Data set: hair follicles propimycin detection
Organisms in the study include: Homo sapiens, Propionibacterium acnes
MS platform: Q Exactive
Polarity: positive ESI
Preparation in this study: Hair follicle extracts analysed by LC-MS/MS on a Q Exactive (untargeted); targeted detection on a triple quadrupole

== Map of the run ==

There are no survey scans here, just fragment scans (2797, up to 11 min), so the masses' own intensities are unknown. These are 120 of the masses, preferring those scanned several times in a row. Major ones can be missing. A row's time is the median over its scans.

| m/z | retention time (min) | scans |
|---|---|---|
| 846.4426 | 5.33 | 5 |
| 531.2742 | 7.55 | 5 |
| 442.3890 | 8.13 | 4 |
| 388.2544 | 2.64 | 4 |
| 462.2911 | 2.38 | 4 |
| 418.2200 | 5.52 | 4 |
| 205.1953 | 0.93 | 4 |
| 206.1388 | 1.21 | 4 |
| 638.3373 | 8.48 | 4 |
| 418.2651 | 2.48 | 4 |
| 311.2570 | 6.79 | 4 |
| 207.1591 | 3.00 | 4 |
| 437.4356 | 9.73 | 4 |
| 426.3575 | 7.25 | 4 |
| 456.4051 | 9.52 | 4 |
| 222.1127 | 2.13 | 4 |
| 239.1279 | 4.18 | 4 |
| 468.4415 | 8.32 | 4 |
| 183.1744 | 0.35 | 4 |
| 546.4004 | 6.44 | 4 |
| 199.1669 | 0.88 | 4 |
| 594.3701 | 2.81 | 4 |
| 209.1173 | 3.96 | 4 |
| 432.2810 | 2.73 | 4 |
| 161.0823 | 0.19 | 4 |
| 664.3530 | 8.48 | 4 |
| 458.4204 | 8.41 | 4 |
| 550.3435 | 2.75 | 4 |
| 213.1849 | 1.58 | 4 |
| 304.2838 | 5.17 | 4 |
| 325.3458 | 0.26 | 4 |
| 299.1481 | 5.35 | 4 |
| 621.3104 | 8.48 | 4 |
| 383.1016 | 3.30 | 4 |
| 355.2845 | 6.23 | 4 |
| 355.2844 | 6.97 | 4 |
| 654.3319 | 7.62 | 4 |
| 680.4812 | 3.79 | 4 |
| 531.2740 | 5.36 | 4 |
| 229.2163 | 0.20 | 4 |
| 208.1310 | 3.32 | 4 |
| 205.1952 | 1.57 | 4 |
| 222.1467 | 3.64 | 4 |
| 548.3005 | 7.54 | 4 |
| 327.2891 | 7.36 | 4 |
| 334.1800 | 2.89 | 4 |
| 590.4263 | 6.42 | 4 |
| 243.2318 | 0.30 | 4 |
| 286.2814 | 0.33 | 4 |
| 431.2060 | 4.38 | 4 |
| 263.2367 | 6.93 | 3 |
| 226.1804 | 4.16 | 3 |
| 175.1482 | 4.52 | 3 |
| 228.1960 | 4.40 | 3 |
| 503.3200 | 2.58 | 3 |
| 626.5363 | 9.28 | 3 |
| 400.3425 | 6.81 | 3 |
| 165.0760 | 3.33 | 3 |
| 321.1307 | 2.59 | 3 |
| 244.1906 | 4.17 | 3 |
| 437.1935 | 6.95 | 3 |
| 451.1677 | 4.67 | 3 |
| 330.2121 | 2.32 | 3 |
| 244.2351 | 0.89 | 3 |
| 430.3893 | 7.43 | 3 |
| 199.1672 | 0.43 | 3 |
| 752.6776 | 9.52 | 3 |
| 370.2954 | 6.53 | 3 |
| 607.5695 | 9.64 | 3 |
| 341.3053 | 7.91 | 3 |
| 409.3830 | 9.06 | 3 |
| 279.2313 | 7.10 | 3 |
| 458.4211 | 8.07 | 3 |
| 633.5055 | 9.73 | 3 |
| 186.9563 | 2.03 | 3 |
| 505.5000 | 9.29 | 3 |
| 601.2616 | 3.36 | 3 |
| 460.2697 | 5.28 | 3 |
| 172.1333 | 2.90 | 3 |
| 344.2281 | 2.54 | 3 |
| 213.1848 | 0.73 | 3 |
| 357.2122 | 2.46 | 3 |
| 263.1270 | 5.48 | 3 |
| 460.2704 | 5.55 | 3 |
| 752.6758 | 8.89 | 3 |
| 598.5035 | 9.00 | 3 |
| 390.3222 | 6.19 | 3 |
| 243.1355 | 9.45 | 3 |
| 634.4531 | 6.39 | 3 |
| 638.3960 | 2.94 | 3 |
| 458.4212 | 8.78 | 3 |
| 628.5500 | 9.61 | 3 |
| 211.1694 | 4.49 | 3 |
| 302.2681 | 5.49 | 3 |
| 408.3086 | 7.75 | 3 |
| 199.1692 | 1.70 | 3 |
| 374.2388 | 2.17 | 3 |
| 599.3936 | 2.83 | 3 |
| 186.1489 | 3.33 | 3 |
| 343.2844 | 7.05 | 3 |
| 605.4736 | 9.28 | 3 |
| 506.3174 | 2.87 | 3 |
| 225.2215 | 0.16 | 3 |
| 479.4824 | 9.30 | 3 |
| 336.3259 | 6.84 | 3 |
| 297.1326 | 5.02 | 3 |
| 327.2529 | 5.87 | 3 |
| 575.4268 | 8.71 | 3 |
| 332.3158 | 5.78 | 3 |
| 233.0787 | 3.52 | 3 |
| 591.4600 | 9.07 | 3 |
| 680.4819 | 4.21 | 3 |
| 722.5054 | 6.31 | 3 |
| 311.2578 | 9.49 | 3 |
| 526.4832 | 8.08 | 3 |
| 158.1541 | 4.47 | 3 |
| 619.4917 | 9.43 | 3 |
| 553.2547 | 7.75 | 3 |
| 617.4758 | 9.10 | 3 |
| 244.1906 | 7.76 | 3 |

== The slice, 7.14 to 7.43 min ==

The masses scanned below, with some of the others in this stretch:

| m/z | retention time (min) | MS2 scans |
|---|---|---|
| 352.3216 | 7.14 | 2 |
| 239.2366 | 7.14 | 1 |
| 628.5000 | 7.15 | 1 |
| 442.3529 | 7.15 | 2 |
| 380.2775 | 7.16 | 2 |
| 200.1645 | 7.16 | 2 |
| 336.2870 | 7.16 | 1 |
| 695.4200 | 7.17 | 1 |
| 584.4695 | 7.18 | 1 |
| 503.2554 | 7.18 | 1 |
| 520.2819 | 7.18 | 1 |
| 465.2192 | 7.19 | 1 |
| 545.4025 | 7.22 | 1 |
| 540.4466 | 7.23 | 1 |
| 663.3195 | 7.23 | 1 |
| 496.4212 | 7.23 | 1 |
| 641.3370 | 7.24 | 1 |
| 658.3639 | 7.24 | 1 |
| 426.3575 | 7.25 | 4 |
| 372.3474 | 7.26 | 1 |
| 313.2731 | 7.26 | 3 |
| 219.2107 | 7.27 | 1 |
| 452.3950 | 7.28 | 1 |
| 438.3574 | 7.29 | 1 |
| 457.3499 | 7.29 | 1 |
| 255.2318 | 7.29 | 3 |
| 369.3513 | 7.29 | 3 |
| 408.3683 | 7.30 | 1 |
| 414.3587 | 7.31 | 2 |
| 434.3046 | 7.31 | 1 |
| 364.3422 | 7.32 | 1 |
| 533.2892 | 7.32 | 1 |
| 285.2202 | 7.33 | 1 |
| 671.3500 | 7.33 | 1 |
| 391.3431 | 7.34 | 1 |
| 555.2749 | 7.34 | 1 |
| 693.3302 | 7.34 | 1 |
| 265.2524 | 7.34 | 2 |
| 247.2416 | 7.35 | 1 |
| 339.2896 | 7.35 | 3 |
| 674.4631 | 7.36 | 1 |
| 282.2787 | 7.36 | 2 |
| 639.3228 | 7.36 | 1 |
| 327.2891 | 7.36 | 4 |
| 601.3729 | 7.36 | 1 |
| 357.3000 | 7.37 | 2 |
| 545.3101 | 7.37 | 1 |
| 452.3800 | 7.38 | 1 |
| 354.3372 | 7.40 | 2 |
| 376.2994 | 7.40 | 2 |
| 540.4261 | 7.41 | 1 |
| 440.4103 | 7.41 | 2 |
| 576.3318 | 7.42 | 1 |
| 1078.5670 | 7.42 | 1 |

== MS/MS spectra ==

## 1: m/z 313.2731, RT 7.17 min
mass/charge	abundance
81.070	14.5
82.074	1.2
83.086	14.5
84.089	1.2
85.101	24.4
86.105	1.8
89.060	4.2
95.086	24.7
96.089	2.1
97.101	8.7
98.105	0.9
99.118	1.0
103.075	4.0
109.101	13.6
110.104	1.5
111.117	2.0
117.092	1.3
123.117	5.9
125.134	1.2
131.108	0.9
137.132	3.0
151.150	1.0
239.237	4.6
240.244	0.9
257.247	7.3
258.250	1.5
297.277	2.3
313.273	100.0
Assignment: The ion is C19H37O3+. (p = 1.00). Class: Glycerolipids.
Peaks:
- m/z 81.070 C6H9+
- m/z 83.086 C6H11+
- m/z 85.101 C6H13+
- m/z 95.086 C7H11+
- m/z 97.101 C7H13+
- m/z 99.118 C7H15+
- m/z 103.075 C5H11O2+
- m/z 109.101 C8H13+
- m/z 111.117 C8H15+
- m/z 137.132 C10H17+
- m/z 239.237 C16H31O+ (C3H6O2 lost)
- m/z 257.247 C16H33O2+ (C3H4O lost)
- m/z 313.273 C19H37O3+ (precursor)

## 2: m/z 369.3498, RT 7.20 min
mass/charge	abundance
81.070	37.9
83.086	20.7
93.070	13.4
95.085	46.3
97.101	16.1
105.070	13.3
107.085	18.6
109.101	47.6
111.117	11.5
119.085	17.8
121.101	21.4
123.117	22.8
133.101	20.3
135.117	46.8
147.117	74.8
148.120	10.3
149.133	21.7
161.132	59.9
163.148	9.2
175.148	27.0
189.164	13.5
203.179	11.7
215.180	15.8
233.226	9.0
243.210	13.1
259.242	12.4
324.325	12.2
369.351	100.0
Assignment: The ion is C27H45+. (p = 1.00). Class: Steroids and steroid derivatives.
Peaks:
- m/z 81.070 C6H9+
- m/z 83.086 C6H11+
- m/z 93.070 C7H9+
- m/z 95.085 C7H11+
- m/z 97.101 C7H13+
- m/z 105.070 C8H9+
- m/z 107.085 C8H11+
- m/z 109.101 C8H13+
- m/z 111.117 C8H15+
- m/z 119.085 C9H11+
- m/z 133.101 C10H13+
- m/z 147.117 C11H15+
- m/z 149.133 C11H17+
- m/z 161.132 C12H17+
- m/z 163.148 C12H19+
- m/z 175.148 C13H19+
- m/z 189.164 C14H21+
- m/z 203.179 C15H23+
- m/z 215.180 C16H23+
- m/z 233.226 C17H29+
- m/z 243.210 C18H27+
- m/z 259.242 C19H31+
- m/z 369.351 C27H45+ (precursor)

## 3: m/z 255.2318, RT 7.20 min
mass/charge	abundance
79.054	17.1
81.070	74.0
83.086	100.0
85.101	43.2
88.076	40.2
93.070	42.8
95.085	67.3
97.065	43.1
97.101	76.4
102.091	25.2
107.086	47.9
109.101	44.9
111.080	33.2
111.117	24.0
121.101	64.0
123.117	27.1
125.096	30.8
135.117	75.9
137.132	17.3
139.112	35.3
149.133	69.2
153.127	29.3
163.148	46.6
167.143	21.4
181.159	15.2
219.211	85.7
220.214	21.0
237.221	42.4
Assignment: The ion is C16H31O2+. (p = 1.00).
Peaks:
- m/z 79.054 C6H7+
- m/z 81.070 C6H9+
- m/z 83.086 C6H11+
- m/z 85.101 C6H13+
- m/z 93.070 C7H9+
- m/z 95.085 C7H11+
- m/z 97.065 C6H9O+
- m/z 97.101 C7H13+
- m/z 107.086 C8H11+
- m/z 109.101 C8H13+
- m/z 111.080 C7H11O+
- m/z 111.117 C8H15+
- m/z 125.096 C8H13O+
- m/z 137.132 C10H17+
- m/z 139.112 C9H15O+
- m/z 153.127 C10H17O+
- m/z 167.143 C11H19O+ (C5H12O lost)
- m/z 181.159 C12H21O+ (C4H10O lost)
- m/z 219.211 C16H27+ (2 H2O lost)
- m/z 237.221 C16H29O+ (H2O lost)

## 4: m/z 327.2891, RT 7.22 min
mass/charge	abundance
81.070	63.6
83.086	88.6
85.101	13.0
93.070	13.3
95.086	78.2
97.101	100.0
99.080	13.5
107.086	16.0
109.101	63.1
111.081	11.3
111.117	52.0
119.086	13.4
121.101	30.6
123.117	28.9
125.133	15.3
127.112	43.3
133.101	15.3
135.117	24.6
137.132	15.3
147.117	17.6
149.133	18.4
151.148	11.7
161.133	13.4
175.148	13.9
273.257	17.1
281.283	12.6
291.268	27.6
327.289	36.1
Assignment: Level 3: related to the [M+H]+ ion of Lactobacillic acid, CCCCCCC1CC1CCCCCCCCCC(=O)O, with +CH2O (+30.0106 Da). Ion C20H39O3+, neutral C20H38O3. The scaffold is a hypothesis.
Peaks:
- m/z 81.070 C6H9+
- m/z 83.086 C6H11+
- m/z 85.101 C6H13+
- m/z 93.070 C7H9+
- m/z 95.086 C7H11+
- m/z 97.101 C7H13+
- m/z 107.086 C8H11+
- m/z 109.101 C8H13+
- m/z 111.081 C7H11O+
- m/z 111.117 C8H15+
- m/z 125.133 C9H17+
- m/z 127.112 C8H15O+
- m/z 137.132 C10H17+
- m/z 149.133 C11H17+
- m/z 151.148 C11H19+
- m/z 291.268 C20H35O+ (2 H2O lost)
- m/z 327.289 C20H39O3+ (precursor)

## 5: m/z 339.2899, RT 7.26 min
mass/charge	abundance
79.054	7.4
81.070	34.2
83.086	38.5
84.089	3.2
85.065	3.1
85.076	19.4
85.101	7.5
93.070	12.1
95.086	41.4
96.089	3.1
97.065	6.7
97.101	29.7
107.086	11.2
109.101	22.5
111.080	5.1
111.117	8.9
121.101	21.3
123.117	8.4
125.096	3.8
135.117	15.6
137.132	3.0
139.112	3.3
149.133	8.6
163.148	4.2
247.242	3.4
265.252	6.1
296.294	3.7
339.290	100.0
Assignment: The ion is C21H39O3+. (p = 1.00). Class: Glycerolipids.
Peaks:
- m/z 79.054 C6H7+
- m/z 81.070 C6H9+
- m/z 83.086 C6H11+
- m/z 85.065 C5H9O+
- m/z 85.101 C6H13+
- m/z 93.070 C7H9+
- m/z 95.086 C7H11+
- m/z 97.065 C6H9O+
- m/z 97.101 C7H13+
- m/z 107.086 C8H11+
- m/z 109.101 C8H13+
- m/z 111.080 C7H11O+
- m/z 111.117 C8H15+
- m/z 125.096 C8H13O+
- m/z 137.132 C10H17+
- m/z 139.112 C9H15O+
- m/z 149.133 C11H17+
- m/z 163.148 C12H19+
- m/z 247.242 C18H31+ (C3H8O3 lost)
- m/z 265.252 C18H33O+ (C3H6O2 lost)
- m/z 339.290 C21H39O3+ (precursor)

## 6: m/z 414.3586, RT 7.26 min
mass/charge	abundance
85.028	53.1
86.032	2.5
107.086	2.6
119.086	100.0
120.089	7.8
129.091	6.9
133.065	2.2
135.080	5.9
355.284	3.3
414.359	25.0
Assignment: Level 3: CAR 17:0 | C24H47NO4 | [M+H]+.
Peaks:
- m/z 85.028 C4H5O2+
- m/z 119.086 C9H11+
- m/z 129.091 C7H13O2+
- m/z 135.080 C9H11O+
- m/z 414.359 C24H48NO4+ (precursor)

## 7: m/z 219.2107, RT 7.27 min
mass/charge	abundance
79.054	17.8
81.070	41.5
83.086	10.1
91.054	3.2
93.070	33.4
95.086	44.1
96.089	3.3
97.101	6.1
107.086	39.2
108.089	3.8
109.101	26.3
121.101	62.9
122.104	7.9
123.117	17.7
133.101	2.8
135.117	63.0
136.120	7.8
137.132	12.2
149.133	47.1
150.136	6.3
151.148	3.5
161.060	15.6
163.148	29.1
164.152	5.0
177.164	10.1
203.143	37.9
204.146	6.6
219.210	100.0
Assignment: The ion is C16H27+. (p = 1.00).
Peaks:
- m/z 79.054 C6H7+
- m/z 81.070 C6H9+
- m/z 83.086 C6H11+
- m/z 91.054 C7H7+
- m/z 93.070 C7H9+
- m/z 95.086 C7H11+
- m/z 97.101 C7H13+
- m/z 107.086 C8H11+
- m/z 109.101 C8H13+
- m/z 133.101 C10H13+ (C6H14 lost)
- m/z 137.132 C10H17+ (C6H10 lost)
- m/z 149.133 C11H17+ (C5H10 lost)
- m/z 151.148 C11H19+ (C5H8 lost)
- m/z 163.148 C12H19+ (C4H8 lost)
- m/z 177.164 C13H21+ (C3H6 lost)
- m/z 219.210 C16H27+ (precursor)

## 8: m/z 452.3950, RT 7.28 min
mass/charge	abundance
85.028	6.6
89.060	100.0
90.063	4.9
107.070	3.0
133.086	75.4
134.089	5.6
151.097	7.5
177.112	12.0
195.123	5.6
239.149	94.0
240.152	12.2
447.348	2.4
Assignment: Likely CCCCCCCCCCCCCCOCCOCCOCCOCCOCCO or a close isomer (C24H50O6, [M+NH4]+). (p = 0.74).
Peaks:
- m/z 85.028 C4H5O2+
- m/z 151.097 C6H15O4+
- m/z 195.123 C8H19O5+
- m/z 239.149 C10H23O6+

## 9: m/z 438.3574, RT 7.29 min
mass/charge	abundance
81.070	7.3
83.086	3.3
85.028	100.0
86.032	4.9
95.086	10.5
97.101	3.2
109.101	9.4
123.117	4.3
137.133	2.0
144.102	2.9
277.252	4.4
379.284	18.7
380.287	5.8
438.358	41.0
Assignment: Fragments are those of a acylcarnitine. Mass fits CAR 19:2, C26H47NO4, as [M+H]+.
Peaks:
- m/z 81.070 C6H9+
- m/z 85.028 C4H5O2+
- m/z 95.086 C7H11+
- m/z 109.101 C8H13+
- m/z 277.252 C19H33O+
- m/z 379.284 C23H39O4+ (C3H9N lost)
- m/z 438.358 C26H48NO4+ (precursor)

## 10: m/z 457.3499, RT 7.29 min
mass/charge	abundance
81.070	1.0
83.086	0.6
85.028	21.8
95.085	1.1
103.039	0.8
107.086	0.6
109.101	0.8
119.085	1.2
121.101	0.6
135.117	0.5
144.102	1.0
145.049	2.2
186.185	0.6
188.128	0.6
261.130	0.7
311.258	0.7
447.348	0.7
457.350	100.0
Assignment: Appears at about the same time as scan 8, and together they fit one molecule, C24H50O6, as [M+NH4]+ there and [M+Na]+ here. Without that clue: Low-mass fragments fit 119.085 C9H11+, 85.028 C4H5O2+. Ranked ion formulas (unconfirmed): C26H49O6+ 0.11.

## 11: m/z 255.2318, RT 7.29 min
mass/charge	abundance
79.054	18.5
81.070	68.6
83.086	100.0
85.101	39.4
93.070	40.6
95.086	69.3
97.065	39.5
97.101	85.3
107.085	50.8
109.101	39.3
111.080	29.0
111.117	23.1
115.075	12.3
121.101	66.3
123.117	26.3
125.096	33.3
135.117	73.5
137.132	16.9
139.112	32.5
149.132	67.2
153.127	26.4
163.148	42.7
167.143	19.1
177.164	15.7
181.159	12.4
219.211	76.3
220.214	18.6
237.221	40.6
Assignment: The ion is C16H31O2+. (p = 1.00). Class: Fatty Acyls.
Peaks:
- m/z 79.054 C6H7+
- m/z 81.070 C6H9+
- m/z 83.086 C6H11+
- m/z 85.101 C6H13+
- m/z 93.070 C7H9+
- m/z 95.086 C7H11+
- m/z 97.065 C6H9O+
- m/z 97.101 C7H13+
- m/z 107.085 C8H11+
- m/z 109.101 C8H13+
- m/z 111.080 C7H11O+
- m/z 111.117 C8H15+
- m/z 115.075 C6H11O2+
- m/z 125.096 C8H13O+
- m/z 137.132 C10H17+
- m/z 139.112 C9H15O+
- m/z 153.127 C10H17O+
- m/z 167.143 C11H19O+ (C5H12O lost)
- m/z 177.164 C13H21+
- m/z 181.159 C12H21O+ (C4H10O lost)
- m/z 219.211 C16H27+ (2 H2O lost)
- m/z 237.221 C16H29O+ (H2O lost)

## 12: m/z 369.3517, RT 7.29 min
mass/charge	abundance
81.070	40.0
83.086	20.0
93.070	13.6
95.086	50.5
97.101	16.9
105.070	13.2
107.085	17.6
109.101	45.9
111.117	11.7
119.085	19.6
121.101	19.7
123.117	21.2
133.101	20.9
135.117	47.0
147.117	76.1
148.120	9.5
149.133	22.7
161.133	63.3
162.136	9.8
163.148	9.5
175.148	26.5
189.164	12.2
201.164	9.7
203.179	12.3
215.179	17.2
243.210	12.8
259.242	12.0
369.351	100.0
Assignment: The ion is C27H45+. (p = 1.00). Class: Steroids and steroid derivatives.
Peaks:
- m/z 81.070 C6H9+
- m/z 83.086 C6H11+
- m/z 93.070 C7H9+
- m/z 95.086 C7H11+
- m/z 97.101 C7H13+
- m/z 105.070 C8H9+
- m/z 107.085 C8H11+
- m/z 109.101 C8H13+
- m/z 111.117 C8H15+
- m/z 119.085 C9H11+
- m/z 133.101 C10H13+
- m/z 147.117 C11H15+
- m/z 149.133 C11H17+
- m/z 161.133 C12H17+
- m/z 163.148 C12H19+
- m/z 175.148 C13H19+
- m/z 189.164 C14H21+
- m/z 201.164 C15H21+
- m/z 203.179 C15H23+
- m/z 215.179 C16H23+
- m/z 243.210 C18H27+
- m/z 259.242 C19H31+
- m/z 369.351 C27H45+ (precursor)

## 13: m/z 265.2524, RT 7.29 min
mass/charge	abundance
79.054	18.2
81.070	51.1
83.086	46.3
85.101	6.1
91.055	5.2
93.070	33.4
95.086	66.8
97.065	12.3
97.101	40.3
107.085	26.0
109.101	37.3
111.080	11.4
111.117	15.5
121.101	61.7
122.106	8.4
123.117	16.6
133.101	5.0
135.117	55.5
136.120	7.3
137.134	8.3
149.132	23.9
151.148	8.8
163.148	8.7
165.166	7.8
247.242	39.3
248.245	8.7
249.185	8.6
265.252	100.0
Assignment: The ion is C18H33O+. (p = 1.00). Class: Fatty Acyls.
Peaks:
- m/z 79.054 C6H7+
- m/z 81.070 C6H9+
- m/z 83.086 C6H11+
- m/z 85.101 C6H13+
- m/z 91.055 C7H7+
- m/z 93.070 C7H9+
- m/z 95.086 C7H11+
- m/z 97.065 C6H9O+
- m/z 97.101 C7H13+
- m/z 107.085 C8H11+
- m/z 109.101 C8H13+
- m/z 111.080 C7H11O+
- m/z 111.117 C8H15+
- m/z 133.101 C10H13+
- m/z 149.132 C11H17+
- m/z 151.148 C11H19+
- m/z 163.148 C12H19+
- m/z 247.242 C18H31+ (H2O lost)
- m/z 265.252 C18H33O+ (precursor)

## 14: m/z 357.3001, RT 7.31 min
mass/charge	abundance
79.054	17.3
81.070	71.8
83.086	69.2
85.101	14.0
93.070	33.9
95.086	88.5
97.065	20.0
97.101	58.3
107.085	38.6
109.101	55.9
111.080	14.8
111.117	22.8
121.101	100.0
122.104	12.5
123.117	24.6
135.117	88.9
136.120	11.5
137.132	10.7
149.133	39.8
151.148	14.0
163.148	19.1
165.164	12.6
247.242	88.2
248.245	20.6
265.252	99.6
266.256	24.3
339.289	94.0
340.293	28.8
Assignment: [M+H]+ of MG 18:1, C21H40O4; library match, given at the level the spectrum supports.
Peaks:
- m/z 81.070 C6H9+
- m/z 83.086 C6H11+
- m/z 85.101 C6H13+
- m/z 93.070 C7H9+
- m/z 95.086 C7H11+
- m/z 97.065 C6H9O+
- m/z 97.101 C7H13+
- m/z 107.085 C8H11+
- m/z 109.101 C8H13+
- m/z 111.080 C7H11O+
- m/z 111.117 C8H15+
- m/z 137.132 C10H17+
- m/z 149.133 C11H17+
- m/z 151.148 C11H19+
- m/z 163.148 C12H19+
- m/z 165.164 C12H21+
- m/z 247.242 C18H31+
- m/z 265.252 C18H33O+ (C3H8O3 lost)
- m/z 339.289 C21H39O3+ (H2O lost)

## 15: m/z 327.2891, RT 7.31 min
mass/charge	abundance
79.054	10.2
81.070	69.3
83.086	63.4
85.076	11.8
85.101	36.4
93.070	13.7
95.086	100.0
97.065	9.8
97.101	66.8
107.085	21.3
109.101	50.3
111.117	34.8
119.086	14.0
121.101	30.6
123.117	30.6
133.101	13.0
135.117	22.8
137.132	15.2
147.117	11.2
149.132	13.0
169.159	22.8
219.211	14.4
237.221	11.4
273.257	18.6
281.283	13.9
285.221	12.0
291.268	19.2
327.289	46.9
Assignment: The ion is C20H39O3+. (p = 0.99).
Peaks:
- m/z 79.054 C6H7+
- m/z 81.070 C6H9+
- m/z 83.086 C6H11+
- m/z 85.101 C6H13+
- m/z 93.070 C7H9+
- m/z 95.086 C7H11+
- m/z 97.065 C6H9O+
- m/z 97.101 C7H13+
- m/z 107.085 C8H11+
- m/z 109.101 C8H13+
- m/z 111.117 C8H15+
- m/z 119.086 C9H11+
- m/z 133.101 C10H13+
- m/z 137.132 C10H17+
- m/z 147.117 C11H15+
- m/z 149.132 C11H17+
- m/z 169.159 C11H21O+
- m/z 237.221 C16H29O+ (C4H10O2 lost)
- m/z 273.257 C20H33+ (3 H2O lost)
- m/z 281.283 C19H37O+ (CH2O2 lost)
- m/z 291.268 C20H35O+ (2 H2O lost)
- m/z 327.289 C20H39O3+ (precursor)

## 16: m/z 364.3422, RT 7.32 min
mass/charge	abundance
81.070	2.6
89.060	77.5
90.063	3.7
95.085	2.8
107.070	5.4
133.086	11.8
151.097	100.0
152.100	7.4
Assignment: C20H46NO4+; most likely C20H42O4 as [M+NH4]+. No structure assigned. (p = 0.95). Class: Organooxygen compounds.
Peaks:
- m/z 107.070 C4H11O3+
- m/z 151.097 C6H15O4+
Structure candidates for C20H42O4 [M+NH4]+, most likely first:
- 2-[2-(2-tetradecoxyethoxy)ethoxy]ethanol, CCCCCCCCCCCCCCOCCOCCOCCO 0.59
- not listed 0.41

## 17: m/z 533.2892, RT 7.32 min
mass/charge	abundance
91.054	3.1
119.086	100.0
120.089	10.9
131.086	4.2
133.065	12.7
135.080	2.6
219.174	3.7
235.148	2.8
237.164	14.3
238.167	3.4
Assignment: Low-mass fragments fit 119.086 C9H11+. Ranked ion formulas (unconfirmed): C25H45N2O8S+ 0.10.

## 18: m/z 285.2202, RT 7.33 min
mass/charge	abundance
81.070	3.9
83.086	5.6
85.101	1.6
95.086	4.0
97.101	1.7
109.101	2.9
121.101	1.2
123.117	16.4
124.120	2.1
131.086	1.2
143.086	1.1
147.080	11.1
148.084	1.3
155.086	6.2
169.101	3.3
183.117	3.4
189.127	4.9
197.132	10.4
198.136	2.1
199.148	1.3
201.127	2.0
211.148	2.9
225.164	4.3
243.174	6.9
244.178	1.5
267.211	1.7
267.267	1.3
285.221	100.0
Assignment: C20H29O+; most likely C20H28O as [M+H]+. No structure assigned. (p = 0.78). Class: Prenol lipids.
Peaks:
- m/z 81.070 C6H9+
- m/z 83.086 C6H11+
- m/z 85.101 C6H13+
- m/z 95.086 C7H11+
- m/z 97.101 C7H13+
- m/z 109.101 C8H13+
- m/z 131.086 C10H11+
- m/z 143.086 C11H11+
- m/z 147.080 C10H11O+
- m/z 155.086 C12H11+
- m/z 169.101 C13H13+
- m/z 183.117 C14H15+
- m/z 189.127 C13H17O+ (C7H12 lost)
- m/z 197.132 C15H17+ (C5H12O lost)
- m/z 199.148 C15H19+ (C5H10O lost)
- m/z 201.127 C14H17O+ (C6H12 lost)
- m/z 211.148 C16H19+ (C4H10O lost)
- m/z 225.164 C17H21+ (C3H8O lost)
- m/z 243.174 C17H23O+ (C3H6 lost)
- m/z 267.211 C20H27+ (H2O lost)
- m/z 285.221 C20H29O+ (precursor)
Structure candidates for C20H28O [M+H]+, most likely first:
- 7-Dehydroabietanone, CC(C)c1ccc2c(c1)C(=O)CC1C(C)(C)CCCC21C 0.49
- not listed 0.51

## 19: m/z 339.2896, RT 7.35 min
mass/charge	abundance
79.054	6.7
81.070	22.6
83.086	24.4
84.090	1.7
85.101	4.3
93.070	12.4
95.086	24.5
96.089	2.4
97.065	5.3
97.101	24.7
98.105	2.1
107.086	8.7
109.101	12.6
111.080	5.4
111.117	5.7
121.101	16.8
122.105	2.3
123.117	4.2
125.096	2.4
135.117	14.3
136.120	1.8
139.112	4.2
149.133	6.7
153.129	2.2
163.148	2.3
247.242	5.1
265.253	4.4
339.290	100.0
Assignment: Comes out with scan 14, and together they fit one molecule, C21H40O4, as [M+H]+ there and [M+H-H2O]+ here. The ion is then C21H39O3+.
Peaks:
- m/z 79.054 C6H7+
- m/z 81.070 C6H9+
- m/z 83.086 C6H11+
- m/z 85.101 C6H13+
- m/z 93.070 C7H9+
- m/z 95.086 C7H11+
- m/z 97.065 C6H9O+
- m/z 97.101 C7H13+
- m/z 107.086 C8H11+
- m/z 109.101 C8H13+
- m/z 111.080 C7H11O+
- m/z 111.117 C8H15+
- m/z 125.096 C8H13O+
- m/z 139.112 C9H15O+
- m/z 149.133 C11H17+
- m/z 163.148 C12H19+
- m/z 247.242 C18H31+ (C3H8O3 lost)
- m/z 265.253 C18H33O+ (C3H6O2 lost)
- m/z 339.290 C21H39O3+ (precursor)

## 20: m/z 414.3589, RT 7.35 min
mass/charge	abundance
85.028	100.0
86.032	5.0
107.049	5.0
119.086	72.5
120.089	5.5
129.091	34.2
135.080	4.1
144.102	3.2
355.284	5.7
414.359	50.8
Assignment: CAR 17:0, C24H47NO4, [M+H]+; acylcarnitine by its class-specific fragments.
Peaks:
- m/z 85.028 C4H5O2+
- m/z 107.049 C7H7O+
- m/z 119.086 C9H11+
- m/z 129.091 C7H13O2+
- m/z 135.080 C9H11O+
- m/z 355.284 C21H39O4+ (C3H9N lost)
- m/z 414.359 C24H48NO4+ (precursor)

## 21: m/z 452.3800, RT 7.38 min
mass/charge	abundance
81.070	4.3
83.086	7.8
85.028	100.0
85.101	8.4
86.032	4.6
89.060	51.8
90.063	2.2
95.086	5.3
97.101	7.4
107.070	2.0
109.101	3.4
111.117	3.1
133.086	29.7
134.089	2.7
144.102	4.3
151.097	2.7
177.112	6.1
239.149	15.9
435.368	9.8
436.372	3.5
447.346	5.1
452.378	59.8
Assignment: Low-mass fragments fit 97.101 C7H13+, 95.086 C7H11+, 89.060 C4H9O2+, 85.101 C6H13+, 85.028 C4H5O2+, 83.086 C6H11+.

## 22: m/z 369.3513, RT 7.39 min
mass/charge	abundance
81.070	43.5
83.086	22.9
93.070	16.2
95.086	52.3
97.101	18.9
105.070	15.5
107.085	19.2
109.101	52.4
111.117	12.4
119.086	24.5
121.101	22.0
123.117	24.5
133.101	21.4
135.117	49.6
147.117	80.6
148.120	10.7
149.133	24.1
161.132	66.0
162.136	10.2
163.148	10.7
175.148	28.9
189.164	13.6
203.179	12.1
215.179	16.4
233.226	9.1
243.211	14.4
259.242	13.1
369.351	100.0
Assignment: The ion is C27H45+. (p = 1.00).
Peaks:
- m/z 81.070 C6H9+
- m/z 83.086 C6H11+
- m/z 93.070 C7H9+
- m/z 95.086 C7H11+
- m/z 97.101 C7H13+
- m/z 105.070 C8H9+
- m/z 107.085 C8H11+
- m/z 109.101 C8H13+
- m/z 111.117 C8H15+
- m/z 119.086 C9H11+
- m/z 133.101 C10H13+
- m/z 147.117 C11H15+
- m/z 149.133 C11H17+
- m/z 161.132 C12H17+
- m/z 163.148 C12H19+
- m/z 175.148 C13H19+
- m/z 189.164 C14H21+
- m/z 203.179 C15H23+
- m/z 215.179 C16H23+
- m/z 233.226 C17H29+
- m/z 243.211 C18H27+
- m/z 259.242 C19H31+
- m/z 369.351 C27H45+ (precursor)

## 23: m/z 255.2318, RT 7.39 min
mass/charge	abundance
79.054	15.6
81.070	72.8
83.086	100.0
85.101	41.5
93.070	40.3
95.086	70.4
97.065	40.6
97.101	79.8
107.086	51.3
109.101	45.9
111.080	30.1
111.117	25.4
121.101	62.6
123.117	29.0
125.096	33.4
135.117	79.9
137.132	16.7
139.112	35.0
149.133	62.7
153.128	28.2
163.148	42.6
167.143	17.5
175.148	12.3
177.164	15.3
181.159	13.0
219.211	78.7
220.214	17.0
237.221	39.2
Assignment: The ion is C16H31O2+. (p = 1.00). Class: Fatty Acyls.
Peaks:
- m/z 79.054 C6H7+
- m/z 81.070 C6H9+
- m/z 83.086 C6H11+
- m/z 85.101 C6H13+
- m/z 93.070 C7H9+
- m/z 95.086 C7H11+
- m/z 97.065 C6H9O+
- m/z 97.101 C7H13+
- m/z 107.086 C8H11+
- m/z 109.101 C8H13+
- m/z 111.080 C7H11O+
- m/z 111.117 C8H15+
- m/z 125.096 C8H13O+
- m/z 137.132 C10H17+
- m/z 139.112 C9H15O+
- m/z 153.128 C10H17O+
- m/z 167.143 C11H19O+ (C5H12O lost)
- m/z 175.148 C13H19+
- m/z 177.164 C13H21+
- m/z 181.159 C12H21O+ (C4H10O lost)
- m/z 219.211 C16H27+ (2 H2O lost)
- m/z 237.221 C16H29O+ (H2O lost)

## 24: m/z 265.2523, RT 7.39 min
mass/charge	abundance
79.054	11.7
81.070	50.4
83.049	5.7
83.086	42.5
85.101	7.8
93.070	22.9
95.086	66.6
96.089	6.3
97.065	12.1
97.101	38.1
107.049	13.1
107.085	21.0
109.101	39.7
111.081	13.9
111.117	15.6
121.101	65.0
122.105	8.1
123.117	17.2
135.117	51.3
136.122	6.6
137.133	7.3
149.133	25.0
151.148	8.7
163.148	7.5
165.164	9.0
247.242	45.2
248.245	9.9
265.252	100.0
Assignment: The ion is C18H33O+. (p = 1.00). Class: Fatty Acyls.
Peaks:
- m/z 79.054 C6H7+
- m/z 81.070 C6H9+
- m/z 83.049 C5H7O+
- m/z 83.086 C6H11+
- m/z 85.101 C6H13+
- m/z 93.070 C7H9+
- m/z 95.086 C7H11+
- m/z 97.065 C6H9O+
- m/z 97.101 C7H13+
- m/z 107.085 C8H11+
- m/z 109.101 C8H13+
- m/z 111.081 C7H11O+
- m/z 111.117 C8H15+
- m/z 137.133 C10H17+
- m/z 149.133 C11H17+
- m/z 151.148 C11H19+
- m/z 163.148 C12H19+
- m/z 165.164 C12H21+
- m/z 247.242 C18H31+ (H2O lost)
- m/z 265.252 C18H33O+ (precursor)

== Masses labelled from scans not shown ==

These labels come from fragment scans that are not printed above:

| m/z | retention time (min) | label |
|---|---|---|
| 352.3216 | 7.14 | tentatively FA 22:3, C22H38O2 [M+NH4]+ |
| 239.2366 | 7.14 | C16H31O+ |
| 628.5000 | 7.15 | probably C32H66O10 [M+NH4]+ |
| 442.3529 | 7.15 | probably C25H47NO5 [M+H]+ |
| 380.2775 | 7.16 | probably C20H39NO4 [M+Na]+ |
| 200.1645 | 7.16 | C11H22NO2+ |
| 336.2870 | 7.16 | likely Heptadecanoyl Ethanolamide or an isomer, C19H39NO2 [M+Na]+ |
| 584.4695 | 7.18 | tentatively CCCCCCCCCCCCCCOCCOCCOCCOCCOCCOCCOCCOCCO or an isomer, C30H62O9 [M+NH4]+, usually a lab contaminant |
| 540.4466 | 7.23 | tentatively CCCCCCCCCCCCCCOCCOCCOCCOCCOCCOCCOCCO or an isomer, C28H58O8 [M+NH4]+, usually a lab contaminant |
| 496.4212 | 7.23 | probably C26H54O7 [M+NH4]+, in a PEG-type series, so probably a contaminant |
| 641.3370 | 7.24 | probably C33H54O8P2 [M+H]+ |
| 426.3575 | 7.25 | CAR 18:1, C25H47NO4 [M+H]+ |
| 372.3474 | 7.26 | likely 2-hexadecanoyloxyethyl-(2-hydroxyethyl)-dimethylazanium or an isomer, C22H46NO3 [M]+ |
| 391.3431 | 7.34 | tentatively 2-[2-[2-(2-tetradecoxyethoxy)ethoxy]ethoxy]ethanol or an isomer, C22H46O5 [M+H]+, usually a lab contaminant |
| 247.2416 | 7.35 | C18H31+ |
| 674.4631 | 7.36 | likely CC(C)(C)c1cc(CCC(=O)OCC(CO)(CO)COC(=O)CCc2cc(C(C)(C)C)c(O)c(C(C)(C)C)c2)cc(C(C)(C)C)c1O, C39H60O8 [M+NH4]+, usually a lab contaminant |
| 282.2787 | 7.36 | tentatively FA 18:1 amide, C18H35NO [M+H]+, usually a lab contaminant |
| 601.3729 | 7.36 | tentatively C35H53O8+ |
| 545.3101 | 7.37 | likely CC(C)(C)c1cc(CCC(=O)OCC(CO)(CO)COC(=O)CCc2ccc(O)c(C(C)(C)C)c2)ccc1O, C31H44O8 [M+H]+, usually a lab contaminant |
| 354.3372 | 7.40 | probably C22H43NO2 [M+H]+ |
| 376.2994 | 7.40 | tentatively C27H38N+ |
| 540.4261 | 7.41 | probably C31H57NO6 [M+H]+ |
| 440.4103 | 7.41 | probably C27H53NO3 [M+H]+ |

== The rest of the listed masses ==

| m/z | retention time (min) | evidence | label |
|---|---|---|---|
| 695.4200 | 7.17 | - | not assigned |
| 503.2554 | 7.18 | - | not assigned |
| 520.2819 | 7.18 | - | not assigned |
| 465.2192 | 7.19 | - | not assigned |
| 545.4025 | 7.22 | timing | probably [M+Na]+ of the molecule that gives 540.4466 (tentatively CCCCCCCCCCCCCCOCCOCCOCCOCCOCCOCCOCCO or an isomer), usually a lab contaminant |
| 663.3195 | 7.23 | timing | probably [M+Na]+ of the molecule that gives 641.3370 (C33H54O8P2) |
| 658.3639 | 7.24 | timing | probably [M+NH4]+ of the molecule that gives 641.3370 (C33H54O8P2) |
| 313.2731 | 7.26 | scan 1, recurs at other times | C19H37O3+ (perhaps background, or a peak's tail) |
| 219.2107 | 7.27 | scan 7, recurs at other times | C16H27+ (perhaps background, or a peak's tail) |
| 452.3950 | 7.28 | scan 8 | likely CCCCCCCCCCCCCCOCCOCCOCCOCCOCCO or an isomer, C24H50O6 [M+NH4]+, usually a lab contaminant |
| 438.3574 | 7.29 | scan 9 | CAR 19:2, C26H47NO4 [M+H]+ |
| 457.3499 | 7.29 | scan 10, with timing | probably [M+Na]+ of the molecule that gives 452.3950 (likely CCCCCCCCCCCCCCOCCOCCOCCOCCOCCO or an isomer), usually a lab contaminant |
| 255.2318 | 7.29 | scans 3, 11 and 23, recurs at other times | C16H31O2+ (perhaps background, or a peak's tail) |
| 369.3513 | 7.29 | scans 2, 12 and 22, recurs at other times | C27H45+ (perhaps background, or a peak's tail) |
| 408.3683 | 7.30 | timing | probably [M+NH4]+ of the molecule that gives 391.3431 (C22H46O5), usually a lab contaminant |
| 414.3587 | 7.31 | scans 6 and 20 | CAR 17:0, C24H47NO4 [M+H]+ |
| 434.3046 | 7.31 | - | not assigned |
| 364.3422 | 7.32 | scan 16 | probably C20H42O4 [M+NH4]+, in a PEG-type series, so probably a contaminant |
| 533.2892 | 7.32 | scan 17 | not assigned |
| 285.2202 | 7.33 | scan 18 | probably C20H28O [M+H]+ |
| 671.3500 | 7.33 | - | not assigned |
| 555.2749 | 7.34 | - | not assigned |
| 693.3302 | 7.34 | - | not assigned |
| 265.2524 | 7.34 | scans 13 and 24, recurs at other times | C18H33O+ (perhaps background, or a peak's tail) |
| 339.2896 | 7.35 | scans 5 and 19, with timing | probably [M+H-H2O]+ of the molecule that gives 357.3000 (putatively MG 18:1) |
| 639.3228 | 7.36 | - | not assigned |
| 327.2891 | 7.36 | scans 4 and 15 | probably C20H38O3 [M+H]+ |
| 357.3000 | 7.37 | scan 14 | putatively MG 18:1, C21H40O4 [M+H]+ |
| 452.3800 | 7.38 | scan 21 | not assigned |
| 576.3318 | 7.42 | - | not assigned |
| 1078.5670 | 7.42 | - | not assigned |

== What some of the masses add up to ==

- At 7.23 min, 2 masses probably come from one molecule, tentatively CCCCCCCCCCCCCCOCCOCCOCCOCCOCCOCCOCCO or an isomer (C28H58O8), usually a lab contaminant: 540.4466 [M+NH4]+ and 545.4025 [M+Na]+.
- At 7.24 min, 3 masses probably come from one molecule, C33H54O8P2: 641.3370 [M+H]+, 663.3195 [M+Na]+ and 658.3639 [M+NH4]+.
- At 7.28 min, 2 masses probably come from one molecule, likely CCCCCCCCCCCCCCOCCOCCOCCOCCOCCO or an isomer (C24H50O6), usually a lab contaminant: 452.3950 [M+NH4]+ and 457.3499 [M+Na]+.
- At 7.34 min, 2 masses probably come from one molecule, tentatively 2-[2-[2-(2-tetradecoxyethoxy)ethoxy]ethoxy]ethanol or an isomer (C22H46O5), usually a lab contaminant: 391.3431 [M+H]+ and 408.3683 [M+NH4]+.
- At 7.37 min, 2 masses probably come from one molecule, putatively MG 18:1 (C21H40O4): 357.3000 [M+H]+ and 339.2896 [M+H-H2O]+.